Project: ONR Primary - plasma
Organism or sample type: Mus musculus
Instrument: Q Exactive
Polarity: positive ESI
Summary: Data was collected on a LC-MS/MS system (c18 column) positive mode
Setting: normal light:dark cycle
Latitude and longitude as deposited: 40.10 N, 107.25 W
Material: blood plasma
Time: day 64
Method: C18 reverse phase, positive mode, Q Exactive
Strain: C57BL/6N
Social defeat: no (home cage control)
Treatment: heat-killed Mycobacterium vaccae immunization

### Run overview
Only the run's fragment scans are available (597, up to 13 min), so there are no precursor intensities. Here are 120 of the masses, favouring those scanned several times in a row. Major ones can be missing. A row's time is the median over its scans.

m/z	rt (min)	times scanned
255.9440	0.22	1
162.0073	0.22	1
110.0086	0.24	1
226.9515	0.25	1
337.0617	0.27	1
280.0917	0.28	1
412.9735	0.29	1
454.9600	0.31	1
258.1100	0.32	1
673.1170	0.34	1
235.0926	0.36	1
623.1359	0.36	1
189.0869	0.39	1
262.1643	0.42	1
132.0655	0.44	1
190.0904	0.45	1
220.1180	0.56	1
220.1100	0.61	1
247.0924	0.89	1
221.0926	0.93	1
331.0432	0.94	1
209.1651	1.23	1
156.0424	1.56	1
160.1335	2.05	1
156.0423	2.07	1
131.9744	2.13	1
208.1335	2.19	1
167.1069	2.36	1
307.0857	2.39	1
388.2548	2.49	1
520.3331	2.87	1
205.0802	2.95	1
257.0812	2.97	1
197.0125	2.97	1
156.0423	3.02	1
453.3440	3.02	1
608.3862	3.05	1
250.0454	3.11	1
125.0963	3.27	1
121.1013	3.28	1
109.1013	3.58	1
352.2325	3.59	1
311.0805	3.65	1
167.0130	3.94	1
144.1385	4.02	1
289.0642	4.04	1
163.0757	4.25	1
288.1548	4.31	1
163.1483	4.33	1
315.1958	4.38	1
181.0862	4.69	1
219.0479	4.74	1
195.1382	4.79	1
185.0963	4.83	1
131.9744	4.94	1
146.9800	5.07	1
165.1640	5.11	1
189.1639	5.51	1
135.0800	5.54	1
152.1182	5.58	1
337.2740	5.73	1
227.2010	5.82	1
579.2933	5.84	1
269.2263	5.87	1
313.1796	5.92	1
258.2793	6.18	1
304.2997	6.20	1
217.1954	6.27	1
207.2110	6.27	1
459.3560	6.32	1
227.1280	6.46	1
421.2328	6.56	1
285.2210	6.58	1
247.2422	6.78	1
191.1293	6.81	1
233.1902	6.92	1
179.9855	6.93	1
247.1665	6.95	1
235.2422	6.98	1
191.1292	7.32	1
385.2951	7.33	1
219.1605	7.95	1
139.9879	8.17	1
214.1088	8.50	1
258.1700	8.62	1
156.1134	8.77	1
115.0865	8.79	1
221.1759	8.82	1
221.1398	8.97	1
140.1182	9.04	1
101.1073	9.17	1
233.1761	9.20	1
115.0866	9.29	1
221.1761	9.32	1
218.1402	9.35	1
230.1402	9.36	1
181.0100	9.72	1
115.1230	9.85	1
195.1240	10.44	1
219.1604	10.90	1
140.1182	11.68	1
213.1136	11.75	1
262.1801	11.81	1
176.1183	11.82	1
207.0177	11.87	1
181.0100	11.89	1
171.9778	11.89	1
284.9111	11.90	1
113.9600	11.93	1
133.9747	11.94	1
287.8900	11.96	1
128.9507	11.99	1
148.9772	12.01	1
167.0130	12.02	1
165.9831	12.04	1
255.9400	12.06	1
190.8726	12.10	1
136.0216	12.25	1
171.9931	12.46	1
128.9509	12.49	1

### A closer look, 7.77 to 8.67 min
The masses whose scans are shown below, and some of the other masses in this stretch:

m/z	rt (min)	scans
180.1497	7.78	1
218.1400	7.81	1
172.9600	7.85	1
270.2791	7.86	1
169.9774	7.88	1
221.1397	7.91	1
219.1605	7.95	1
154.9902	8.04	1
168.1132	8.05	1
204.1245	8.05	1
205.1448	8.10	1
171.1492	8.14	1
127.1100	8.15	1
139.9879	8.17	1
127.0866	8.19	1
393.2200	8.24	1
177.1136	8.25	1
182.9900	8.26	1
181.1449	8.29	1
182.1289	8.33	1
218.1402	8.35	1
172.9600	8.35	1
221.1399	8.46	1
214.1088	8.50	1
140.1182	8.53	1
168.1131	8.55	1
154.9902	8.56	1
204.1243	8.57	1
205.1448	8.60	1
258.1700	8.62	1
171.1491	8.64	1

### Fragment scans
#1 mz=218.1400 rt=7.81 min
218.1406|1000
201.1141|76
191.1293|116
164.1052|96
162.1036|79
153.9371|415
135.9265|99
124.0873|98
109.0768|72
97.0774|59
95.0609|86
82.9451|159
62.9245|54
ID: Best ion formula, uncertain: C11H16N5+. This ion alone may not settle the call.

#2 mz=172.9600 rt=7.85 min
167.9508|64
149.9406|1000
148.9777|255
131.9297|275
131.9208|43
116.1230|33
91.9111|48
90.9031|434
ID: Likely inorganic or metal-containing ion.

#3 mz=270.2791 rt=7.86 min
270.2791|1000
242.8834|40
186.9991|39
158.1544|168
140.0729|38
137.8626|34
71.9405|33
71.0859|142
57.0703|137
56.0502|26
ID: Likely formula C17H35NO ([M+H]+, ion C17H36NO+).
Assigned peaks: m/z 56.0502 C3H6N+ | m/z 57.0703 C4H9+ | m/z 71.0859 C5H11+ | m/z 158.1544 C9H20NO+ | m/z 270.2791 C17H36NO+ (precursor)
Candidates for C17H35NO [M+H]+, with the chance of each: N,N-bis(2-ethylhexyl)formamide, CCCCC(CC)CN(C=O)CC(CC)CCCC, p=28% | N,N-dioctylformamide, CCCCCCCCN(C=O)CCCCCCCC, p=6% | N-octylnonanamide, CCCCCCCCNC(=O)CCCCCCCC, p=4% | other, p=62%

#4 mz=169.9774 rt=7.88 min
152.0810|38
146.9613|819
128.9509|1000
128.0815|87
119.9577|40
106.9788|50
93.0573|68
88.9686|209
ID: Likely inorganic or metal-containing ion.

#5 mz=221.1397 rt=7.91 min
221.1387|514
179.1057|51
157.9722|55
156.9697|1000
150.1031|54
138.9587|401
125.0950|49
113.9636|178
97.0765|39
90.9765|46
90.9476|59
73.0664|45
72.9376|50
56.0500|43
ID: Likely inorganic or metal-containing ion.

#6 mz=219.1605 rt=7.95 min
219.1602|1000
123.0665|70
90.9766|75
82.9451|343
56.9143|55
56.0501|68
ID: Small ions: 123.0665 C5H7N4+, 56.0501 C3H6N+.

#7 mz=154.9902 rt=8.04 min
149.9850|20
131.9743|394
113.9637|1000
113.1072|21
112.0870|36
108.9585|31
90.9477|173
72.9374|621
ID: Likely inorganic or metal-containing ion.

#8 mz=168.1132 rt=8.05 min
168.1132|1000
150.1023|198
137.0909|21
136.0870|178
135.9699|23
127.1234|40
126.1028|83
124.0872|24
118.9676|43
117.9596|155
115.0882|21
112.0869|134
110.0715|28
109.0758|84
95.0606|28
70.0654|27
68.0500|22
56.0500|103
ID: Composition C8H14N3O+; not identified further.
Assigned peaks: m/z 56.0500 C3H6N+ | m/z 68.0500 C4H6N+ | m/z 70.0654 C4H8N+ (C4H6N2O lost) | m/z 95.0606 C5H7N2+ (C3H7NO lost) | m/z 109.0758 C6H9N2+ (C2H5NO lost) | m/z 110.0715 C5H8N3+ (C3H6O lost) | m/z 112.0869 C5H10N3+ (C3H4O lost) | m/z 124.0872 C6H10N3+ (C2H4O lost) | m/z 126.1028 C6H12N3+ (C2H2O lost) | m/z 136.0870 C7H10N3+ (CH4O lost) | m/z 150.1023 C8H12N3+ (H2O lost) | m/z 168.1132 C8H14N3O+ (precursor)
Candidates for C8H13N3O [M+H]+, with the chance of each: CC(=O)N(C)CCc1c[nH]cn1 (in silico), p=16% | N-[2-(1H-imidazol-5-yl)ethyl]propanamide, CCC(=O)NCCc1cnc[nH]1 (in silico), p=3% | other, p=81%

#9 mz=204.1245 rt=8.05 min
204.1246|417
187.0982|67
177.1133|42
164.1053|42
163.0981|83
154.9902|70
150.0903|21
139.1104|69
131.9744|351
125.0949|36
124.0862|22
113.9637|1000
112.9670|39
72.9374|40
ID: Best ion formula, uncertain: C10H14N5+. The call may need more than this one scan. Much of the strong signal is not assigned to this ion.

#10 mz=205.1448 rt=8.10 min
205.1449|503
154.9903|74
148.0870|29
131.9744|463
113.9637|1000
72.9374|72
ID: Likely inorganic or metal-containing ion.

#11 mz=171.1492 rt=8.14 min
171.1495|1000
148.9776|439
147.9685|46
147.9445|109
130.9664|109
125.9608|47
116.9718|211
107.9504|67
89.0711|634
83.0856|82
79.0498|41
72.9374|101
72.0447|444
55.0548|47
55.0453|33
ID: [M+H]+ of C9H18N2O; best candidate, uncertain: 3-Cyclohexyl-1,1-dimethylurea, CN(C)C(=O)NC1CCCCC1.
Assigned peaks: m/z 55.0548 C4H7+ | m/z 72.0447 C3H6NO+ (C6H13N lost) | m/z 83.0856 C6H11+ (C3H8N2O lost) | m/z 89.0711 C3H9N2O+ (C6H10 lost) | m/z 171.1495 C9H19N2O+ (precursor)
Candidates for C9H18N2O [M+H]+, with the chance of each: 3-Cyclohexyl-1,1-dimethylurea, CN(C)C(=O)NC1CCCCC1, p=57% | other, p=43%

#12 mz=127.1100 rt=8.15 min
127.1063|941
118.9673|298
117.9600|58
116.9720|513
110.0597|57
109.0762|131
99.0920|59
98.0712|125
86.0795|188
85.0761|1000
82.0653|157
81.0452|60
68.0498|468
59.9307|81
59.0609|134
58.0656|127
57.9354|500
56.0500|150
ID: Small ions: 99.0920 C5H11N2+, 98.0712 C4H8N3+, 85.0761 C4H9N2+, 82.0653 C5H8N+, 68.0498 C4H6N+, 59.0609 C2H7N2+, 58.0656 C3H8N+, 56.0500 C3H6N+.

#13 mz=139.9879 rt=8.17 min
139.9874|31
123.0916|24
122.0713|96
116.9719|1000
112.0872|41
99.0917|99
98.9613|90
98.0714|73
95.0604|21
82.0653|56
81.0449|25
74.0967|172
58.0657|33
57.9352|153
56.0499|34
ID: Probably not a sample metabolite as such: nickel adduct ion, NiC4H6N2+.

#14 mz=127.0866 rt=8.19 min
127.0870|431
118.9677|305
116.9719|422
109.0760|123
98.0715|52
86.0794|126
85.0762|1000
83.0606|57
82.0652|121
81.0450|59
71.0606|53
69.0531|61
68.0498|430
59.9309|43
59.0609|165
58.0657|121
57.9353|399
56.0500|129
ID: Likely formula C6H10N2O ([M+H]+, ion C6H11N2O+).
Assigned peaks: m/z 56.0500 C3H6N+ (C3H5NO lost) | m/z 58.0657 C3H8N+ (C3H3NO lost) | m/z 59.0609 C2H7N2+ (C4H4O lost) | m/z 68.0498 C4H6N+ (C2H5NO lost) | m/z 71.0606 C3H7N2+ (C3H4O lost) | m/z 81.0450 C4H5N2+ (C2H6O lost) | m/z 82.0652 C5H8N+ (CH3NO lost) | m/z 83.0606 C4H7N2+ (C2H4O lost) | m/z 85.0762 C4H9N2+ (C2H2O lost) | m/z 109.0760 C6H9N2+ (H2O lost) | m/z 127.0870 C6H11N2O+ (precursor)

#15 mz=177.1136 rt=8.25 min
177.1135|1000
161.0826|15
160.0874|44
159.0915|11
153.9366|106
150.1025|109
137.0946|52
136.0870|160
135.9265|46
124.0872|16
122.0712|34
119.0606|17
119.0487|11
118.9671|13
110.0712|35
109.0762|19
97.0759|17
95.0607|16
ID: Best ion formula, uncertain: C9H13N4+.
Assigned peaks: m/z 95.0607 C5H7N2+ (C4H6N2 lost) | m/z 97.0759 C5H9N2+ (C4H4N2 lost) | m/z 109.0762 C6H9N2+ (C3H4N2 lost) | m/z 110.0712 C5H8N3+ (C4H5N lost) | m/z 119.0606 C7H7N2+ (C2H6N2 lost) | m/z 122.0712 C6H8N3+ (C3H5N lost) | m/z 124.0872 C6H10N3+ (C3H3N lost) | m/z 136.0870 C7H10N3+ (C2H3N lost) | m/z 137.0946 C7H11N3+• | m/z 150.1025 C8H12N3+ (HCN lost) | m/z 160.0874 C9H10N3+ (NH3 lost) | m/z 161.0826 C8H9N4+ (CH4 lost) | m/z 177.1135 C9H13N4+ (precursor)

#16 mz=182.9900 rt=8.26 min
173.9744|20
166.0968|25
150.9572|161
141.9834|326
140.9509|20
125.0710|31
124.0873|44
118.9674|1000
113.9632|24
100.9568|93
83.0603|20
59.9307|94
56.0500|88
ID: Likely inorganic or metal-containing ion.

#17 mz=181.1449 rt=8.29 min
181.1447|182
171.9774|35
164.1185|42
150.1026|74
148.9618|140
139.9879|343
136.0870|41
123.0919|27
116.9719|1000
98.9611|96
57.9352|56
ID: Best ion formula, uncertain: C9H17N4+. The call may need more than this one scan. Much of the strong signal is not assigned to this ion.

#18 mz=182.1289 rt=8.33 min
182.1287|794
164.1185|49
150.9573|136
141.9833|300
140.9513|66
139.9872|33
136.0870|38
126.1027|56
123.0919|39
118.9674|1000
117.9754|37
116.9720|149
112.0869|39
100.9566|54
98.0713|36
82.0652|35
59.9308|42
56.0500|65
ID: Small ions: 126.1027 C6H12N3+, 56.0500 C3H6N+.

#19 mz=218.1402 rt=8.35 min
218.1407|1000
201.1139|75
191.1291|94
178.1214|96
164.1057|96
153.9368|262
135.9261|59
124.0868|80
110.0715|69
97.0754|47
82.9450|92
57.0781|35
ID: Best ion formula, uncertain: C11H16N5+. This ion alone may not settle the call.
Assigned peaks: m/z 97.0754 C5H9N2+ | m/z 110.0715 C5H8N3+ | m/z 124.0868 C6H10N3+ (C5H6N2 lost) | m/z 164.1057 C8H12N4+• | m/z 178.1214 C9H14N4+• | m/z 191.1291 C10H15N4+ (HCN lost) | m/z 201.1139 C11H13N4+ (NH3 lost) | m/z 218.1407 C11H16N5+ (precursor)

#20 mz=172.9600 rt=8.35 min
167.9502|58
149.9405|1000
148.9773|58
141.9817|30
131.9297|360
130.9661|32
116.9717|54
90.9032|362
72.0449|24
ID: Likely inorganic or metal-containing ion.

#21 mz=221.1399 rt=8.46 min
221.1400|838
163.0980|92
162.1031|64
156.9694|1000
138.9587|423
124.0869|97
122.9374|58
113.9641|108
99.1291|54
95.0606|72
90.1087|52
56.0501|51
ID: Likely inorganic or metal-containing ion.

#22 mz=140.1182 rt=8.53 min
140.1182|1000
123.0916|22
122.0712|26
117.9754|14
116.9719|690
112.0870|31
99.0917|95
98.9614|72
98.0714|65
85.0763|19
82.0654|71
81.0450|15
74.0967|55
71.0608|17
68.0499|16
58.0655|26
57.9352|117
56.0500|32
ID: Best ion formula, uncertain: C7H14N3+.

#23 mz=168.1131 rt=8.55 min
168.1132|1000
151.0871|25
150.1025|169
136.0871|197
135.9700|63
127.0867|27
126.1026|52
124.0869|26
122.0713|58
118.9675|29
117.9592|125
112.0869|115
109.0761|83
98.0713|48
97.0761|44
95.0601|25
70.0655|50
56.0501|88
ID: Composition C8H14N3O+; not identified further.
Assigned peaks: m/z 56.0501 C3H6N+ | m/z 70.0655 C4H8N+ (C4H6N2O lost) | m/z 95.0601 C5H7N2+ (C3H7NO lost) | m/z 97.0761 C5H9N2+ (C3H5NO lost) | m/z 98.0713 C4H8N3+ (C4H6O lost) | m/z 109.0761 C6H9N2+ (C2H5NO lost) | m/z 112.0869 C5H10N3+ (C3H4O lost) | m/z 122.0713 C6H8N3+ (C2H6O lost) | m/z 124.0869 C6H10N3+ (C2H4O lost) | m/z 126.1026 C6H12N3+ (C2H2O lost) | m/z 127.0867 C6H11N2O+ (C2H3N lost) | m/z 136.0871 C7H10N3+ (CH4O lost) | m/z 150.1025 C8H12N3+ (H2O lost) | m/z 151.0871 C8H11N2O+ (NH3 lost) | m/z 168.1132 C8H14N3O+ (precursor)
Candidates for C8H13N3O [M+H]+, with the chance of each: CC(=O)N(C)CCc1c[nH]cn1 (in silico), p=16% | N-[2-(1H-imidazol-5-yl)ethyl]propanamide, CCC(=O)NCCc1cnc[nH]1 (in silico), p=3% | other, p=81%

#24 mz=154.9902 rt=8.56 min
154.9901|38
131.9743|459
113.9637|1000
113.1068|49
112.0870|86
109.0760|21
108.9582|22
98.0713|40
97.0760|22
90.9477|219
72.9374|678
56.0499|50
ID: Likely inorganic or metal-containing ion.

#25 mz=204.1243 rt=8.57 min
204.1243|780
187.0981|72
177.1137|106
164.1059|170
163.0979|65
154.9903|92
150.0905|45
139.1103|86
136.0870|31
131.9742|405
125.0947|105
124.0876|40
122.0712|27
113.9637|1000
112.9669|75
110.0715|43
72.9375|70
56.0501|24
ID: Best ion formula, uncertain: C10H14N5+. The call may need more than this one scan. Much of the strong signal is not assigned to this ion.

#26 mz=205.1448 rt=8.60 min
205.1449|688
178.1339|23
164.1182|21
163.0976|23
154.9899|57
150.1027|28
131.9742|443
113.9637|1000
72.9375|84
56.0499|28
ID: Likely inorganic or metal-containing ion.

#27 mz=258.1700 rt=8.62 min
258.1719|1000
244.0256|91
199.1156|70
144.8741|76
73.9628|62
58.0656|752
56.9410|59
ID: Small ions: 58.0656 C3H8N+. Tentative formulas, best first: C13H24NO4+, score 0.26.

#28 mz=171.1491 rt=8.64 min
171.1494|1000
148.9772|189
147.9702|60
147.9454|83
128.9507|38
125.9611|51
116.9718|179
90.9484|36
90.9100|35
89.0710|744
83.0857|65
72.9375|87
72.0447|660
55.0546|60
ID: [M+H]+ of C9H18N2O; best candidate, uncertain: 3-Cyclohexyl-1,1-dimethylurea, CN(C)C(=O)NC1CCCCC1.
Assigned peaks: m/z 55.0546 C4H7+ | m/z 72.0447 C3H6NO+ (C6H13N lost) | m/z 83.0857 C6H11+ (C3H8N2O lost) | m/z 89.0710 C3H9N2O+ (C6H10 lost) | m/z 171.1494 C9H19N2O+ (precursor)
Candidates for C9H18N2O [M+H]+, with the chance of each: 3-Cyclohexyl-1,1-dimethylurea, CN(C)C(=O)NC1CCCCC1, p=58% | other, p=42%

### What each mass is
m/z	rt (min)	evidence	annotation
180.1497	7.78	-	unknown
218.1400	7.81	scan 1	tentatively C11H16N5+
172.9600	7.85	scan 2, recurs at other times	probably an inorganic or metal-containing ion (perhaps background, or a peak's tail)
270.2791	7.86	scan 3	probably C17H35NO [M+H]+
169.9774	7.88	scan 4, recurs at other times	probably an inorganic or metal-containing ion (perhaps background, or a peak's tail)
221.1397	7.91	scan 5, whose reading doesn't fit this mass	unknown
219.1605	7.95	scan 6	unknown
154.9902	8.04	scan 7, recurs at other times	probably an inorganic or metal-containing ion (perhaps background, or a peak's tail)
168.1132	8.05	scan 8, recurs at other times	C8H14N3O+ (perhaps background, or a peak's tail)
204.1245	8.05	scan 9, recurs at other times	tentatively C10H14N5+ (the spectrum may be mixed) (perhaps background, or a peak's tail)
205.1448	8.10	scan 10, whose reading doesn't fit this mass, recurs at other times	unknown (perhaps background, or a peak's tail)
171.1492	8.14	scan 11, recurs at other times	tentatively 3-Cyclohexyl-1,1-dimethylurea, C9H18N2O [M+H]+ (perhaps background, or a peak's tail)
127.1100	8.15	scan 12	unknown
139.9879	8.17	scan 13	probably a nickel adduct ion
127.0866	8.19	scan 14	probably C6H10N2O [M+H]+
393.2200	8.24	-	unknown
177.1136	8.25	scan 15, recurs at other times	tentatively C9H13N4+ (perhaps background, or a peak's tail)
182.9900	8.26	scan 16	probably an inorganic or metal-containing ion
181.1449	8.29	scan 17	tentatively C9H17N4+ (the spectrum may be mixed)
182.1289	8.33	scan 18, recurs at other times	unknown (perhaps background, or a peak's tail)
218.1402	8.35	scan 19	tentatively C11H16N5+
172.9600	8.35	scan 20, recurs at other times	probably an inorganic or metal-containing ion (perhaps background, or a peak's tail)
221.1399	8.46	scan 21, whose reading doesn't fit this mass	unknown
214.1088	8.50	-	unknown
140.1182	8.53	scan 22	tentatively C7H14N3+
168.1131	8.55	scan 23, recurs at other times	C8H14N3O+ (perhaps background, or a peak's tail)
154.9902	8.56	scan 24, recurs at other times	probably an inorganic or metal-containing ion (perhaps background, or a peak's tail)
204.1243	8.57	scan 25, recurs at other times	tentatively C10H14N5+ (the spectrum may be mixed) (perhaps background, or a peak's tail)
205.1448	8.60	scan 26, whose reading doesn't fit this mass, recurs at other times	unknown (perhaps background, or a peak's tail)
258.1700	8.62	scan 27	unknown
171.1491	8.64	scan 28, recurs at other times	tentatively 3-Cyclohexyl-1,1-dimethylurea, C9H18N2O [M+H]+ (perhaps background, or a peak's tail)